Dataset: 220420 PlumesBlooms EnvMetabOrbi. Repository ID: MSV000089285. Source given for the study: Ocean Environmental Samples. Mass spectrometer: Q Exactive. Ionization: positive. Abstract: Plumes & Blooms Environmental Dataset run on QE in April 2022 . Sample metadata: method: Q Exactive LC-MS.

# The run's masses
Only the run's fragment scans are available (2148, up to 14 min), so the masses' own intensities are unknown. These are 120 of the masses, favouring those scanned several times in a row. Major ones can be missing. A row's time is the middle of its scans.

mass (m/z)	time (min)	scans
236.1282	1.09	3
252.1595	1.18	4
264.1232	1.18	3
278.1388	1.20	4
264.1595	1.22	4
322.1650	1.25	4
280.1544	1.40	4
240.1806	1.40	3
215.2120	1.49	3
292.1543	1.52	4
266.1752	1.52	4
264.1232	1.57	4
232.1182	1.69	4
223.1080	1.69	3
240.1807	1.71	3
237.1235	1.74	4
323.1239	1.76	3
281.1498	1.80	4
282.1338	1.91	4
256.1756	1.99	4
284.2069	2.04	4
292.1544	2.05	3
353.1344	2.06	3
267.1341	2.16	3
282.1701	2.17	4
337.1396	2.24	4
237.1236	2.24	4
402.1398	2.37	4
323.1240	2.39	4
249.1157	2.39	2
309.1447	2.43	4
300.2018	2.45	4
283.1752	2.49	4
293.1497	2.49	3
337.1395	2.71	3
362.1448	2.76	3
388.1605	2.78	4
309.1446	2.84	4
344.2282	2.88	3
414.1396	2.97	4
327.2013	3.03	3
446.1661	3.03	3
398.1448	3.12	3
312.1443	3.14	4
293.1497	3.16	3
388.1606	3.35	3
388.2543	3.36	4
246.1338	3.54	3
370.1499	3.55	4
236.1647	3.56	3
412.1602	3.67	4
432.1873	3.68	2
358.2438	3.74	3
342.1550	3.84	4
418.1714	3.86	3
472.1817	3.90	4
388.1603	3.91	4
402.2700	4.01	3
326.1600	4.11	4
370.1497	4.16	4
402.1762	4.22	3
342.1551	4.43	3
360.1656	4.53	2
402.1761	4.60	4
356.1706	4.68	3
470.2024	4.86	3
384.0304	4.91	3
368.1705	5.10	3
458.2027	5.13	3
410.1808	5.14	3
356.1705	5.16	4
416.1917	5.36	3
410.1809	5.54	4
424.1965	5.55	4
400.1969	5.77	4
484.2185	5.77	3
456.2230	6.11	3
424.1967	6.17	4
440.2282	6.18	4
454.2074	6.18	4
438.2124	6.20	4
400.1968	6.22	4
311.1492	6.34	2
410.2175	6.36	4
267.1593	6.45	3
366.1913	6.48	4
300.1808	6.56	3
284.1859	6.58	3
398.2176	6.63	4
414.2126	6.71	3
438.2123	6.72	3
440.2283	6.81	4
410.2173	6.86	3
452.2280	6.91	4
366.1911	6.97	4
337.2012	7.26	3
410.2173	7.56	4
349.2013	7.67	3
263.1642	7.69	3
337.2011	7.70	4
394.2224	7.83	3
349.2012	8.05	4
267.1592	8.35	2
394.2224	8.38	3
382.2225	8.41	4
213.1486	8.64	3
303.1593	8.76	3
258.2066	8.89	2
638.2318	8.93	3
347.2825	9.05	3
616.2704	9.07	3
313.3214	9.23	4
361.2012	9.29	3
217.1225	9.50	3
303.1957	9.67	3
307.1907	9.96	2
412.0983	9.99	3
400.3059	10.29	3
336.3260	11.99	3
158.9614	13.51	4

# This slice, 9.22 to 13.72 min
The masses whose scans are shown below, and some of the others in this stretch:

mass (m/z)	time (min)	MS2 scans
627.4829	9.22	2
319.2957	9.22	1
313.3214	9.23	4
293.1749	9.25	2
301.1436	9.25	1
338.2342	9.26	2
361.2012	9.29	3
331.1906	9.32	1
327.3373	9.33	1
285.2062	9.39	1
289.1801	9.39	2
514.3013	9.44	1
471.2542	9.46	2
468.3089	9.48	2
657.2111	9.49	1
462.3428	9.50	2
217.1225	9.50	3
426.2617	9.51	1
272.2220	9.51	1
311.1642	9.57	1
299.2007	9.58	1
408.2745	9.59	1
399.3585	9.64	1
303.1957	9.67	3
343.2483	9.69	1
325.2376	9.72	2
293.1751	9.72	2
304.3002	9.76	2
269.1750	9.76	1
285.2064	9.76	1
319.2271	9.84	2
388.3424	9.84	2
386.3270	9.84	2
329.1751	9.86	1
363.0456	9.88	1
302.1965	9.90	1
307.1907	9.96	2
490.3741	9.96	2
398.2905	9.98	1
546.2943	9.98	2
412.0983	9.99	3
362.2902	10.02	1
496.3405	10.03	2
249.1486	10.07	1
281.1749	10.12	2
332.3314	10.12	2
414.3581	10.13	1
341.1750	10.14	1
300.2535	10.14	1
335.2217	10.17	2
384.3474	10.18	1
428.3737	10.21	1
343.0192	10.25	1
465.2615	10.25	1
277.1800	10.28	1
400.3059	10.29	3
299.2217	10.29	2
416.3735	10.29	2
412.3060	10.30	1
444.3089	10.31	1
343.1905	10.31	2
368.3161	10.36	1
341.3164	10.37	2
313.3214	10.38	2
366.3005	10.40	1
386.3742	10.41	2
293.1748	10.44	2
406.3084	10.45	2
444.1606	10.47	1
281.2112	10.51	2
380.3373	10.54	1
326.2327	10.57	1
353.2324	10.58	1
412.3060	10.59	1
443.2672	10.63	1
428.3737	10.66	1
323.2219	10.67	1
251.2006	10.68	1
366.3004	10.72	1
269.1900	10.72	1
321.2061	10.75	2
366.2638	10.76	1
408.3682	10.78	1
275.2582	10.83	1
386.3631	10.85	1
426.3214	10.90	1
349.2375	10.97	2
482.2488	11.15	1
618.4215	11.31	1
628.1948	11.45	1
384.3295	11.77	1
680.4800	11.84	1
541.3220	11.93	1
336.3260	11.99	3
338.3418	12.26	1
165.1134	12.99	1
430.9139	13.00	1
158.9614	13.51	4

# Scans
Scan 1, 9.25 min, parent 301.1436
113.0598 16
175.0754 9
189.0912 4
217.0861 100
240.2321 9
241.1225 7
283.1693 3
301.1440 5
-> Composition C18H21O4+; not identified further. (p = 0.99).
Peak formulas, by exact mass: 301.1440 = precursor; 241.1225 = C16H17O2+ (loss of C2H4O2); 217.0861 = C13H13O3+ (loss of C5H8O); 189.0912 = C12H13O2+; 175.0754 = C11H11O2+; 113.0598 = C6H9O2+

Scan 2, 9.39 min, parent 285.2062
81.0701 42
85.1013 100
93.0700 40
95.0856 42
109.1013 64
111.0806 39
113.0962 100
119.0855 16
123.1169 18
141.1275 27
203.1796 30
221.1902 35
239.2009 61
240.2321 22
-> Composition C16H29O4+; not identified further. (p = 1.00).
Peak formulas, by exact mass: 239.2009 = C15H27O2+ (loss of CH2O2); 221.1902 = C15H25O+ (loss of CH2O2 + H2O); 203.1796 = C15H23+; 141.1275 = C9H17O+; 123.1169 = C9H15+; 119.0855 = C9H11+; 113.0962 = C7H13O+; 111.0806 = C7H11O+; 109.1013 = C8H13+; 95.0856 = C7H11+; 93.0700 = C7H9+; 85.1013 = C6H13+; 81.0701 = C6H9+

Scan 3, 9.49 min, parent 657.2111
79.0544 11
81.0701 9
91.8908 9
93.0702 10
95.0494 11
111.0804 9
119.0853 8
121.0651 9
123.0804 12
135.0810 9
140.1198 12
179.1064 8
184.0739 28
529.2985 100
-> Small ions: 135.0810 C9H11O+, 123.0804 C8H11O+, 121.0651 C8H9O+, 119.0853 C9H11+, 111.0804 C7H11O+, 95.0494 C6H7O+, 93.0702 C7H9+, 81.0701 C6H9+, 79.0544 C6H7+. Formula: undetermined. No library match.

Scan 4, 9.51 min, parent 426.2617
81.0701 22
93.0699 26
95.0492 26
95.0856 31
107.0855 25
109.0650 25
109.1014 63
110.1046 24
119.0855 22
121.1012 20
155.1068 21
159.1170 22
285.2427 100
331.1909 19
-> Fragments are those of a lysophosphatidylethanolamine. Mass fits LPE 14:0, C19H40NO7P, as [M+H]+.
Peak formulas, by exact mass: 285.2427 = C17H33O3+; 159.1170 = C12H15+; 155.1068 = C9H15O2+; 121.1012 = C9H13+; 119.0855 = C9H11+; 109.1014 = C8H13+; 109.0650 = C7H9O+; 107.0855 = C8H11+; 95.0856 = C7H11+; 95.0492 = C6H7O+; 93.0699 = C7H9+; 81.0701 = C6H9+

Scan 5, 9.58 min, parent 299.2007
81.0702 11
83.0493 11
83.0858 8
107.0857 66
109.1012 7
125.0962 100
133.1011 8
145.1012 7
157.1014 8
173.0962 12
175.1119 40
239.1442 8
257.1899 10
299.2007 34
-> Composition C20H27O2+; not identified further. (p = 1.00).
Peak formulas, by exact mass: 299.2007 = precursor; 257.1899 = C18H25O+ (loss of C2H2O); 239.1442 = C17H19O+ (loss of C3H8O); 175.1119 = C12H15O+; 173.0962 = C12H13O+; 157.1014 = C12H13+; 145.1012 = C11H13+; 133.1011 = C10H13+; 125.0962 = C8H13O+; 109.1012 = C8H13+; 107.0857 = C8H11+; 83.0858 = C6H11+; 83.0493 = C5H7O+; 81.0702 = C6H9+

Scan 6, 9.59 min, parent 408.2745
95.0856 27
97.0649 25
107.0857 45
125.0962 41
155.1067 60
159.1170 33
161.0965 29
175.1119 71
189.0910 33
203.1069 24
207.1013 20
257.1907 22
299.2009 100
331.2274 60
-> Tentative composition C23H38NO5+. (p = 0.88).
Peak formulas, by exact mass: 331.2274 = C21H31O3+ (loss of C2H7NO2); 299.2009 = C20H27O2+; 257.1907 = C18H25O+; 207.1013 = C12H15O3+; 203.1069 = C13H15O2+; 189.0910 = C12H13O2+; 175.1119 = C12H15O+; 161.0965 = C11H13O+; 159.1170 = C12H15+; 155.1067 = C9H15O2+; 125.0962 = C8H13O+; 107.0857 = C8H11+; 97.0649 = C6H9O+; 95.0856 = C7H11+

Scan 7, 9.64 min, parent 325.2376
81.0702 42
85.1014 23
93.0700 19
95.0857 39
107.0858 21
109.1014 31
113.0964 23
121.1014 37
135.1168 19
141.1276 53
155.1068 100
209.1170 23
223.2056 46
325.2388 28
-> Tentative composition C19H33O4+. (p = 0.88).
Peak formulas, by exact mass: 325.2388 = precursor; 223.2056 = C15H27O+; 209.1170 = C12H17O3+; 155.1068 = C9H15O2+; 141.1276 = C9H17O+; 135.1168 = C10H15+; 121.1014 = C9H13+; 113.0964 = C7H13O+; 109.1014 = C8H13+; 107.0858 = C8H11+; 95.0857 = C7H11+; 93.0700 = C7H9+; 85.1014 = C6H13+; 81.0702 = C6H9+

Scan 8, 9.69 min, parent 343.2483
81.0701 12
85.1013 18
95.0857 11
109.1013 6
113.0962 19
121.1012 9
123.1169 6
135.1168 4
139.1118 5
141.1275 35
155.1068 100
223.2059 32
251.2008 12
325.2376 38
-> Composition C19H35O5+; not identified further. (p = 0.98).
Peak formulas, by exact mass: 325.2376 = C19H33O4+ (loss of H2O); 251.2008 = C16H27O2+ (loss of C3H8O3); 223.2059 = C15H27O+; 155.1068 = C9H15O2+; 141.1275 = C9H17O+; 139.1118 = C9H15O+; 135.1168 = C10H15+; 123.1169 = C9H15+; 121.1012 = C9H13+; 113.0962 = C7H13O+; 109.1013 = C8H13+; 95.0857 = C7H11+; 85.1013 = C6H13+; 81.0701 = C6H9+

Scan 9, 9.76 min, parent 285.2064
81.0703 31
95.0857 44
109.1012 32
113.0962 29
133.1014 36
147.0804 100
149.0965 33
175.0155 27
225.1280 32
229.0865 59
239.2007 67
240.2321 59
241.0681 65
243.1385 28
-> Ion C16H29O4+, likely [M+H]+ of C16H28O4; structure open. (p = 0.82).
Peak formulas, by exact mass: 239.2007 = C15H27O2+ (loss of CH2O2); 149.0965 = C10H13O+; 147.0804 = C10H11O+; 133.1014 = C10H13+; 113.0962 = C7H13O+; 109.1012 = C8H13+; 95.0857 = C7H11+; 81.0703 = C6H9+

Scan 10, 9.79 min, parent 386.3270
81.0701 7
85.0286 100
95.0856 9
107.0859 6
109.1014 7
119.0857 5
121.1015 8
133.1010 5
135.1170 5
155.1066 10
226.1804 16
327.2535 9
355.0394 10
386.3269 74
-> Level 3: CAR 15:0 | C22H43NO4 | [M+H]+.
Peak formulas, by exact mass: 386.3269 = precursor; 327.2535 = C19H35O4+ (loss of C3H9N); 226.1804 = C13H24NO2+; 155.1066 = C9H15O2+; 135.1170 = C10H15+; 133.1010 = C10H13+; 121.1015 = C9H13+; 119.0857 = C9H11+; 109.1014 = C8H13+; 107.0859 = C8H11+; 95.0856 = C7H11+; 85.0286 = C4H5O2+; 81.0701 = C6H9+

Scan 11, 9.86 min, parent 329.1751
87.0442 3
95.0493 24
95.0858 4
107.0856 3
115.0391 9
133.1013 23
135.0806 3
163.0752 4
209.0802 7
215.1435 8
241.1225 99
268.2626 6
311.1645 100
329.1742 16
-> Composition C20H25O4+; not identified further. (p = 1.00).
Peak formulas, by exact mass: 329.1742 = precursor; 311.1645 = C20H23O3+ (loss of H2O); 241.1225 = C16H17O2+ (loss of C4H8O2); 215.1435 = C15H19O+; 209.0802 = C11H13O4+; 163.0752 = C10H11O2+; 133.1013 = C10H13+; 115.0391 = C5H7O3+; 95.0858 = C7H11+; 95.0493 = C6H7O+

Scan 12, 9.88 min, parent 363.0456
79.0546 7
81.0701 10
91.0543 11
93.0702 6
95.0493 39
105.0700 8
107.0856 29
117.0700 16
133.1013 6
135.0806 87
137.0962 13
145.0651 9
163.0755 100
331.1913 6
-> Small ions: 137.0962 C9H13O+, 135.0806 C9H11O+, 133.1013 C10H13+, 117.0700 C9H9+, 107.0856 C8H11+, 105.0700 C8H9+, 95.0493 C6H7O+, 93.0702 C7H9+, 91.0543 C7H7+, 81.0701 C6H9+, 79.0546 C6H7+. Ranked ion formulas (unconfirmed): C15H16BrN4O2+, score 0.27; C18H16ClO4S+, score 0.10. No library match.

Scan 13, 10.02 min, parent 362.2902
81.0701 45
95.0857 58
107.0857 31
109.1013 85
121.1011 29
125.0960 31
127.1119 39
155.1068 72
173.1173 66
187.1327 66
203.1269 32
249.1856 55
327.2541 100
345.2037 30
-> Ion C19H40NO5+, likely [M+NH4]+ of C19H36O5; structure open. (p = 0.92).
Peak formulas, by exact mass: 327.2541 = C19H35O4+ (loss of H2O + NH3); 249.1856 = C16H25O2+; 187.1327 = C10H19O3+; 173.1173 = C9H17O3+; 155.1068 = C9H15O2+; 127.1119 = C8H15O+; 125.0960 = C8H13O+; 121.1011 = C9H13+; 109.1013 = C8H13+; 107.0857 = C8H11+; 95.0857 = C7H11+; 81.0701 = C6H9+

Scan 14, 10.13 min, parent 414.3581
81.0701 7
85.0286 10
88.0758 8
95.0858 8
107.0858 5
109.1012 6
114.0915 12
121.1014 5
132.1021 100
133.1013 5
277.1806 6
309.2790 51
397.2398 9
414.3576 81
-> Composition C24H48NO4+; not identified further. (p = 1.00).
Peak formulas, by exact mass: 414.3576 = precursor; 309.2790 = C20H37O2+; 133.1013 = C10H13+; 132.1021 = C6H14NO2+; 121.1014 = C9H13+; 114.0915 = C6H12NO+; 109.1012 = C8H13+; 107.0858 = C8H11+; 95.0858 = C7H11+; 88.0758 = C4H10NO+; 85.0286 = C4H5O2+; 81.0701 = C6H9+

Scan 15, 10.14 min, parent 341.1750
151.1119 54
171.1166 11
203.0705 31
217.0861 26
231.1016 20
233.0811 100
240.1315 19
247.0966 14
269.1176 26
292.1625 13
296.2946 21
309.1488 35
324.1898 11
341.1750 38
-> Composition C21H25O4+; not identified further. (p = 0.92).
Peak formulas, by exact mass: 341.1750 = precursor; 309.1488 = C20H21O3+ (loss of CH4O); 269.1176 = C17H17O3+ (loss of C4H8O); 247.0966 = C14H15O4+ (loss of C7H10); 233.0811 = C13H13O4+; 231.1016 = C14H15O3+; 217.0861 = C13H13O3+; 203.0705 = C12H11O3+; 171.1166 = C13H15+; 151.1119 = C10H15O+

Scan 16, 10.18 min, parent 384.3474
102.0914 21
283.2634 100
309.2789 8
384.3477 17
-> Tentative composition C23H46NO3+. (p = 0.85).
Ranked candidates for C23H45NO3 [M+H]+: 2-[2-hydroxyethyl(methyl)amino]ethyl (Z)-octadec-9-enoate, CCCCCCCCC=CCCCCCCCC(=O)OCCN(C)CCO 10%; Serinolamide A, CCCCCCCCCCCCCC=CCCC(=O)N(C)C(CO)COC 3%; other 87%
Peak formulas, by exact mass: 384.3477 = precursor; 309.2789 = C20H37O2+ (loss of C3H9NO); 283.2634 = C18H35O2+; 102.0914 = C5H12NO+

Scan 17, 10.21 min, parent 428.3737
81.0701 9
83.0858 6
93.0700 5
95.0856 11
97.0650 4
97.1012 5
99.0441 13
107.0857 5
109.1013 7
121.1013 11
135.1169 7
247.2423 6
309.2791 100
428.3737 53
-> Composition C25H50NO4+; not identified further. (p = 0.91).
Peak formulas, by exact mass: 428.3737 = precursor; 309.2791 = C20H37O2+; 135.1169 = C10H15+; 121.1013 = C9H13+; 109.1013 = C8H13+; 107.0857 = C8H11+; 99.0441 = C5H7O2+; 97.1012 = C7H13+; 97.0650 = C6H9O+; 95.0856 = C7H11+; 93.0700 = C7H9+; 83.0858 = C6H11+; 81.0701 = C6H9+

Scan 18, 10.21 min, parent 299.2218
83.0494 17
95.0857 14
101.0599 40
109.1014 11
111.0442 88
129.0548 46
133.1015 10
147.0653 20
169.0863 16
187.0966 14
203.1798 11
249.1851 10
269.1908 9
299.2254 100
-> Ranked ion formulas (unconfirmed): C17H31O4+, score 0.83. The first would be C17H30O4 as [M+H]+. If C17H31O4+: peaks explained: 249.1851 C16H25O2+, 203.1798 C15H23+, 187.0966 C9H15O4+, 169.0863 C9H13O3+, 147.0653 C6H11O4+, 133.1015 C10H13+, 129.0548 C6H9O3+, 111.0442 C6H7O2+, 109.1014 C8H13+, 101.0599 C5H9O2+, 95.0857 C7H11+, 83.0494 C5H7O+. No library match.

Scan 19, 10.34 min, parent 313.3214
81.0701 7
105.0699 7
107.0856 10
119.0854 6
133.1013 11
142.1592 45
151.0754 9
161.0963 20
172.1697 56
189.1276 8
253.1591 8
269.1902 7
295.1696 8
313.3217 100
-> Ion C19H41N2O+, likely [M+H]+ of C19H40N2O; structure open. (p = 0.74).
Peak formulas, by exact mass: 313.3217 = precursor; 172.1697 = C10H22NO+; 142.1592 = C9H20N+; 133.1013 = C10H13+; 119.0854 = C9H11+; 107.0856 = C8H11+; 105.0699 = C8H9+; 81.0701 = C6H9+

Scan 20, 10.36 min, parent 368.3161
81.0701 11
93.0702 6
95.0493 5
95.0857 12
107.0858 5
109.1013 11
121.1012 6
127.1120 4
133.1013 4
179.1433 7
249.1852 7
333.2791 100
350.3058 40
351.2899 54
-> Composition C22H42NO3+; not identified further. (p = 1.00).
Peak formulas, by exact mass: 351.2899 = C22H39O3+ (loss of NH3); 350.3058 = C22H40NO2+ (loss of H2O); 333.2791 = C22H37O2+ (loss of H2O + NH3); 179.1433 = C12H19O+; 133.1013 = C10H13+; 127.1120 = C8H15O+; 121.1012 = C9H13+; 109.1013 = C8H13+; 107.0858 = C8H11+; 95.0857 = C7H11+; 95.0493 = C6H7O+; 93.0702 = C7H9+; 81.0701 = C6H9+

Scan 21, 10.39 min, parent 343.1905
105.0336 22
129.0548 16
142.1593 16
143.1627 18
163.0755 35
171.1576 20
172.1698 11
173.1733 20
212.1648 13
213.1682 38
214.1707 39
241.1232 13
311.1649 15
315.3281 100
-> Ion C21H27O4+, likely [M+H]+ of C21H26O4; structure open. Some main peaks are unassigned, so the spectrum may be mixed.

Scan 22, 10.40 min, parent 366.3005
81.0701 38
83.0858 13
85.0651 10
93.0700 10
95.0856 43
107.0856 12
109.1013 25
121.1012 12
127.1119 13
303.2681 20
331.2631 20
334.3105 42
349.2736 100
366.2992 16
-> Composition C22H40NO3+; not identified further. (p = 1.00).
Peak formulas, by exact mass: 366.2992 = precursor; 349.2736 = C22H37O3+ (loss of NH3); 331.2631 = C22H35O2+ (loss of H2O + NH3); 303.2681 = C21H35O+ (loss of CH5NO2); 127.1119 = C8H15O+; 121.1012 = C9H13+; 109.1013 = C8H13+; 107.0856 = C8H11+; 95.0856 = C7H11+; 93.0700 = C7H9+; 85.0651 = C5H9O+; 83.0858 = C6H11+; 81.0701 = C6H9+

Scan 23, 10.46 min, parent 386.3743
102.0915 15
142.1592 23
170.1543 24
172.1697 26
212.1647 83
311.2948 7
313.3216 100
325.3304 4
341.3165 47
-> Tentative composition C22H48N3O2+. (p = 0.85).
Peak formulas, by exact mass: 341.3165 = C20H41N2O2+ (loss of C2H7N); 313.3216 = C19H41N2O+ (loss of C3H7NO); 311.2948 = C20H39O2+ (loss of C2H9N3); 212.1647 = C12H22NO2+; 172.1697 = C10H22NO+; 170.1543 = C10H20NO+; 142.1592 = C9H20N+; 102.0915 = C5H12NO+

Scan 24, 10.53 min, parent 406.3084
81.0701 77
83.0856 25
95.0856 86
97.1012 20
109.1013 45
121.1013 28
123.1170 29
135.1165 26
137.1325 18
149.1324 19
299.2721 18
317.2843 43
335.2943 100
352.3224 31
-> Small ions: 149.1324 C11H17+, 137.1325 C10H17+, 135.1165 C10H15+, 123.1170 C9H15+, 121.1013 C9H13+, 109.1013 C8H13+, 97.1012 C7H13+, 95.0856 C7H11+, 83.0856 C6H11+, 81.0701 C6H9+. Ranked ion formulas (unconfirmed): C21H45NO4P+, score 0.49. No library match.

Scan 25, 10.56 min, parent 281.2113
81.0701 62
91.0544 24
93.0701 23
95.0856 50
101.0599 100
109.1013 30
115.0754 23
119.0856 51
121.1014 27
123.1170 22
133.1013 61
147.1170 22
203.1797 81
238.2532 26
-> Tentatively the lipid FA 16:2;O2 methyl ester (C17H30O4, [M+H-H2O]+). (p = 0.53).
Peak formulas, by exact mass: 203.1797 = C15H23+ (loss of C2H6O3); 147.1170 = C11H15+; 133.1013 = C10H13+; 123.1170 = C9H15+; 121.1014 = C9H13+; 119.0856 = C9H11+; 115.0754 = C6H11O2+; 109.1013 = C8H13+; 101.0599 = C5H9O2+; 95.0856 = C7H11+; 93.0701 = C7H9+; 91.0544 = C7H7+; 81.0701 = C6H9+

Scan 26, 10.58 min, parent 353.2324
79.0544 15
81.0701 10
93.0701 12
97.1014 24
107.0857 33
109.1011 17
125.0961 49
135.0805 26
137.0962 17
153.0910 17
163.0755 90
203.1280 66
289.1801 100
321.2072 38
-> Composition C20H33O5+; not identified further. (p = 1.00).
Peak formulas, by exact mass: 321.2072 = C19H29O4+ (loss of CH4O); 289.1801 = C18H25O3+; 203.1280 = C10H19O4+; 163.0755 = C10H11O2+; 153.0910 = C9H13O2+; 137.0962 = C9H13O+; 135.0805 = C9H11O+; 125.0961 = C8H13O+; 109.1011 = C8H13+; 107.0857 = C8H11+; 97.1014 = C7H13+; 93.0701 = C7H9+; 81.0701 = C6H9+; 79.0544 = C6H7+

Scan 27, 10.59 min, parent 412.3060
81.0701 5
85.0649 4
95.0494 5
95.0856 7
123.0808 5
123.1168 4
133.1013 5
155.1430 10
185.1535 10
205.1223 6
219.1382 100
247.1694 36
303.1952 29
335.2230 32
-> Ion C23H42NO5+, likely [M+NH4]+ of C23H38O5; structure open. (p = 0.86).
Peak formulas, by exact mass: 335.2230 = C20H31O4+; 219.1382 = C14H19O2+; 205.1223 = C13H17O2+; 185.1535 = C11H21O2+; 155.1430 = C10H19O+; 133.1013 = C10H13+; 123.1168 = C9H15+; 123.0808 = C8H11O+; 95.0856 = C7H11+; 95.0494 = C6H7O+; 81.0701 = C6H9+

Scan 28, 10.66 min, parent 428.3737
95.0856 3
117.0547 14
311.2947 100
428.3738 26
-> Tentative composition C25H50NO4+. (p = 0.54).
Peak formulas, by exact mass: 428.3738 = precursor; 311.2947 = C20H39O2+; 117.0547 = C5H9O3+

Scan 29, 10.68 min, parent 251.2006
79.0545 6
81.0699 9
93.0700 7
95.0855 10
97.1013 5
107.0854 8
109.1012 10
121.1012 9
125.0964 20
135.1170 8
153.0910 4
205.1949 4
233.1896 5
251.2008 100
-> Composition C16H27O2+; not identified further. (p = 1.00).
Peak formulas, by exact mass: 251.2008 = precursor; 233.1896 = C16H25O+ (loss of H2O); 205.1949 = C15H25+ (loss of CH2O2); 153.0910 = C9H13O2+ (loss of C7H14); 135.1170 = C10H15+; 125.0964 = C8H13O+; 121.1012 = C9H13+; 109.1012 = C8H13+; 107.0854 = C8H11+; 97.1013 = C7H13+; 95.0855 = C7H11+; 93.0700 = C7H9+; 81.0699 = C6H9+; 79.0545 = C6H7+

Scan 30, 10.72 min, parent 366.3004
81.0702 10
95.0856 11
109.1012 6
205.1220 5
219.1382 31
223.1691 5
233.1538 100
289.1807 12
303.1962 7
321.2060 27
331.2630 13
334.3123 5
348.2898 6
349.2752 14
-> Composition C22H40NO3+; not identified further. Some main peaks are unassigned, so the spectrum may be mixed.

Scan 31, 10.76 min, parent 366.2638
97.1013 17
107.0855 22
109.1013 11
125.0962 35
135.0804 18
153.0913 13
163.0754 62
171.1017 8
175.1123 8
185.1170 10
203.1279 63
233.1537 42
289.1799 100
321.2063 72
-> Composition C21H36NO4+; not identified further. (p = 0.98).
Peak formulas, by exact mass: 321.2063 = C19H29O4+ (loss of C2H7N); 289.1799 = C18H25O3+; 233.1537 = C15H21O2+; 203.1279 = C10H19O4+; 185.1170 = C10H17O3+; 175.1123 = C12H15O+; 171.1017 = C9H15O3+; 163.0754 = C10H11O2+; 153.0913 = C9H13O2+; 135.0804 = C9H11O+; 125.0962 = C8H13O+; 109.1013 = C8H13+; 107.0855 = C8H11+; 97.1013 = C7H13+

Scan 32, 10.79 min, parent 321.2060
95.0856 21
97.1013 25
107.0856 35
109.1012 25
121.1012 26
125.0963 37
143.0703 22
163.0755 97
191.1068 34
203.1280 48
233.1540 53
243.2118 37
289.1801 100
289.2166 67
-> Ion C19H29O4+, likely [M+H]+ of C19H28O4; structure open. (p = 0.70).
Peak formulas, by exact mass: 289.1801 = C18H25O3+ (loss of CH4O); 243.2118 = C18H27+ (loss of CH2O4); 233.1540 = C15H21O2+ (loss of C4H8O2); 203.1280 = C10H19O4+; 191.1068 = C12H15O2+; 163.0755 = C10H11O2+; 143.0703 = C7H11O3+; 125.0963 = C8H13O+; 121.1012 = C9H13+; 109.1012 = C8H13+; 107.0856 = C8H11+; 97.1013 = C7H13+; 95.0856 = C7H11+

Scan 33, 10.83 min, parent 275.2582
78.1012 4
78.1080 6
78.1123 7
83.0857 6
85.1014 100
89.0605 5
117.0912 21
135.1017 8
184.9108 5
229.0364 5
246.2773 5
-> Ion C16H35O3+, likely [M+H]+ of C16H34O3; structure open. (p = 0.94). Class: Organooxygen compounds.
Peak formulas, by exact mass: 135.1017 = C6H15O3+; 117.0912 = C6H13O2+; 85.1014 = C6H13+; 83.0857 = C6H11+

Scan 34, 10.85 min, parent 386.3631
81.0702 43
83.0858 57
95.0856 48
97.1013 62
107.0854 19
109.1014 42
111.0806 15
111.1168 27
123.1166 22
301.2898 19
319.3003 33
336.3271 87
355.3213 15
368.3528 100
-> Ion C23H48NO3+, likely [M+H]+ of C23H47NO3; structure open. (p = 0.86). Class: Fatty Acyls.
Peak formulas, by exact mass: 368.3528 = C23H46NO2+ (loss of H2O); 355.3213 = C22H43O3+ (loss of CH5N); 336.3271 = C22H42NO+; 319.3003 = C22H39O+; 301.2898 = C22H37+; 123.1166 = C9H15+; 111.1168 = C8H15+; 111.0806 = C7H11O+; 109.1014 = C8H13+; 107.0854 = C8H11+; 97.1013 = C7H13+; 95.0856 = C7H11+; 83.0858 = C6H11+; 81.0702 = C6H9+

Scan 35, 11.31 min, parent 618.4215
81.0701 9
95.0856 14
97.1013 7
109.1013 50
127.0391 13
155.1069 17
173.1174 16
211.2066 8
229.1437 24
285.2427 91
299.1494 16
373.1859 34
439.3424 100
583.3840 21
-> Ion C32H60NO10+, likely [M+NH4]+ of C32H56O10; structure open. (p = 0.99).
Peak formulas, by exact mass: 583.3840 = C32H55O9+ (loss of H2O + NH3); 439.3424 = C26H47O5+; 373.1859 = C18H29O8+; 299.1494 = C15H23O6+; 285.2427 = C17H33O3+; 229.1437 = C12H21O4+; 211.2066 = C14H27O+; 173.1174 = C9H17O3+; 155.1069 = C9H15O2+; 127.0391 = C6H7O3+; 109.1013 = C8H13+; 97.1013 = C7H13+; 95.0856 = C7H11+; 81.0701 = C6H9+

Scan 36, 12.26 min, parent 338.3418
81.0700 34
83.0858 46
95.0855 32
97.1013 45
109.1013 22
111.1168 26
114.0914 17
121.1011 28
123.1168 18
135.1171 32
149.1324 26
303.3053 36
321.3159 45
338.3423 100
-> Ion C22H44NO+, likely [M+H]+ of C22H43NO; structure open. (p = 0.96). Class: Fatty Acyls.
Peak formulas, by exact mass: 338.3423 = precursor; 321.3159 = C22H41O+ (loss of NH3); 303.3053 = C22H39+ (loss of H2O + NH3); 149.1324 = C11H17+; 135.1171 = C10H15+; 123.1168 = C9H15+; 121.1011 = C9H13+; 114.0914 = C6H12NO+; 111.1168 = C8H15+; 109.1013 = C8H13+; 97.1013 = C7H13+; 95.0855 = C7H11+; 83.0858 = C6H11+; 81.0700 = C6H9+

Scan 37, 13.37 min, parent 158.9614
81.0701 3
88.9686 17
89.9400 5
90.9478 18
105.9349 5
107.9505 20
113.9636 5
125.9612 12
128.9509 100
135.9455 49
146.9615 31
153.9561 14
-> Likely salt cluster ion. (p = 0.80)

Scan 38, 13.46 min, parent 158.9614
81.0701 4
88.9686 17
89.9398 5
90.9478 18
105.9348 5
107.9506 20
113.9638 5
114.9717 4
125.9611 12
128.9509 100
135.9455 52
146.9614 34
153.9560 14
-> Likely salt cluster ion. (p = 0.80)

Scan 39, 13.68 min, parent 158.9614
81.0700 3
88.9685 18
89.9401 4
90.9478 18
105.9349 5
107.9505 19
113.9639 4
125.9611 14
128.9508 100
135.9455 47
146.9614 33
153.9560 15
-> Likely salt cluster ion. (p = 0.80)

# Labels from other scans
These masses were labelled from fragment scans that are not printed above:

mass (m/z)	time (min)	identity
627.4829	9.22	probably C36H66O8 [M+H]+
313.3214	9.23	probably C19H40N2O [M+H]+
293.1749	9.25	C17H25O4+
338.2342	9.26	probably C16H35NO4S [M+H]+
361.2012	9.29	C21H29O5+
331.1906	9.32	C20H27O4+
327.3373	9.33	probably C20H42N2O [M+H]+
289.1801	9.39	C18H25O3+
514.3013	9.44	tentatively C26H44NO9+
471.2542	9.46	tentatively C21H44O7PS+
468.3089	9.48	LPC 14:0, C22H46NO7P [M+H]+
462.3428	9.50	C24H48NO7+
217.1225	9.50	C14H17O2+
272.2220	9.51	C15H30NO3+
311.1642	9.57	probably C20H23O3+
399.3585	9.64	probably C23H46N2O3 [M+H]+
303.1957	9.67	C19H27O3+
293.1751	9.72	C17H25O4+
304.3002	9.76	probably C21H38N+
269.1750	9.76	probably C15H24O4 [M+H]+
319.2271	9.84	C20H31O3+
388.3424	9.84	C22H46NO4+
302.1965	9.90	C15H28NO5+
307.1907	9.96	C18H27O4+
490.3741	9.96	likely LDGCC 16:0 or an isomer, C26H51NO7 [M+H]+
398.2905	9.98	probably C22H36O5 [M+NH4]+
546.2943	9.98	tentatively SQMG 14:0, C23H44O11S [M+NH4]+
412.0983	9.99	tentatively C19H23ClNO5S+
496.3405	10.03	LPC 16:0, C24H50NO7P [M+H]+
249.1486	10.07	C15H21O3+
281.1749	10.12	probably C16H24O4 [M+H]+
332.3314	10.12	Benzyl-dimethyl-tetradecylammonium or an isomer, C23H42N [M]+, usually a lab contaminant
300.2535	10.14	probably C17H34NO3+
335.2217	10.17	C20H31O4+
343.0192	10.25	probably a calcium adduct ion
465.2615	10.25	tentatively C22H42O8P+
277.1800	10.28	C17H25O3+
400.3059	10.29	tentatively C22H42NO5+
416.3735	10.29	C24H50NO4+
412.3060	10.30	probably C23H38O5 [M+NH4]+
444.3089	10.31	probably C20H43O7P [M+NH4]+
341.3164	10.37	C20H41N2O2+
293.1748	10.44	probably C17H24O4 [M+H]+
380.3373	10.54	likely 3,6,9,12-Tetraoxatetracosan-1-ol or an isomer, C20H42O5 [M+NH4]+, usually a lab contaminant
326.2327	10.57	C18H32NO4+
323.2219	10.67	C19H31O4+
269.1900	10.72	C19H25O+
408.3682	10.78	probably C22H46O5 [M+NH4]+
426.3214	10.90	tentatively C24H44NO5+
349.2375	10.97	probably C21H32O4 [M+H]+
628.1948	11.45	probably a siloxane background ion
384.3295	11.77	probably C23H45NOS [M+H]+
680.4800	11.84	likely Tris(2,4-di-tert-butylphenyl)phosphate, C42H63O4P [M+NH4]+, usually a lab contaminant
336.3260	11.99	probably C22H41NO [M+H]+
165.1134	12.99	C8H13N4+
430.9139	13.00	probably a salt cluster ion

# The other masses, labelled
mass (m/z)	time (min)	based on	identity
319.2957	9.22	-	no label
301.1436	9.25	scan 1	C18H21O4+
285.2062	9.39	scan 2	C16H29O4+
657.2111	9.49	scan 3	no label
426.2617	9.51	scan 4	LPE 14:0, C19H40NO7P [M+H]+
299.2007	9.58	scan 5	C20H27O2+
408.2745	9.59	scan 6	tentatively C23H38NO5+
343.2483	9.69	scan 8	C19H35O5+
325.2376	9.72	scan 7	tentatively C19H33O4+
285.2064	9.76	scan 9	probably C16H28O4 [M+H]+
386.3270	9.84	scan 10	CAR 15:0, C22H43NO4 [M+H]+
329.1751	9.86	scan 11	C20H25O4+
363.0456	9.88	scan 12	no label
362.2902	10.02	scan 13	probably C19H36O5 [M+NH4]+
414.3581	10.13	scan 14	C24H48NO4+
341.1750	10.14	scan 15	C21H25O4+
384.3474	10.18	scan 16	tentatively C23H46NO3+
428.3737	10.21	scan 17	C25H50NO4+
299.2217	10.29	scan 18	no label
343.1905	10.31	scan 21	probably C21H26O4 [M+H]+ (the spectrum may be mixed)
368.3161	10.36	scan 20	C22H42NO3+
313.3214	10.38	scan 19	probably C19H40N2O [M+H]+
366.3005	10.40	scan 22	C22H40NO3+
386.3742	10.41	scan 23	tentatively C22H48N3O2+
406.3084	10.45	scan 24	no label
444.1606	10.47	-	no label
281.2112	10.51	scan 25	tentatively FA 16:2;O2 methyl ester, C17H30O4 [M+H-H2O]+
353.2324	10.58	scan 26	C20H33O5+
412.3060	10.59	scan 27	probably C23H38O5 [M+NH4]+
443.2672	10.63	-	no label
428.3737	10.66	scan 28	tentatively C25H50NO4+
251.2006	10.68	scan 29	C16H27O2+
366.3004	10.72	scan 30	probably C22H40NO3+ (the spectrum may be mixed)
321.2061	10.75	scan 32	probably C19H28O4 [M+H]+
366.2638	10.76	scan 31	C21H36NO4+
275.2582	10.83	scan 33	probably C16H34O3 [M+H]+
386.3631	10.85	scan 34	probably C23H47NO3 [M+H]+
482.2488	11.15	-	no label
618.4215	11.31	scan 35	probably C32H56O10 [M+NH4]+
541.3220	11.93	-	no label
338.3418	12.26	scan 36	probably C22H43NO [M+H]+
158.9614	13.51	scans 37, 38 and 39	probably a salt cluster ion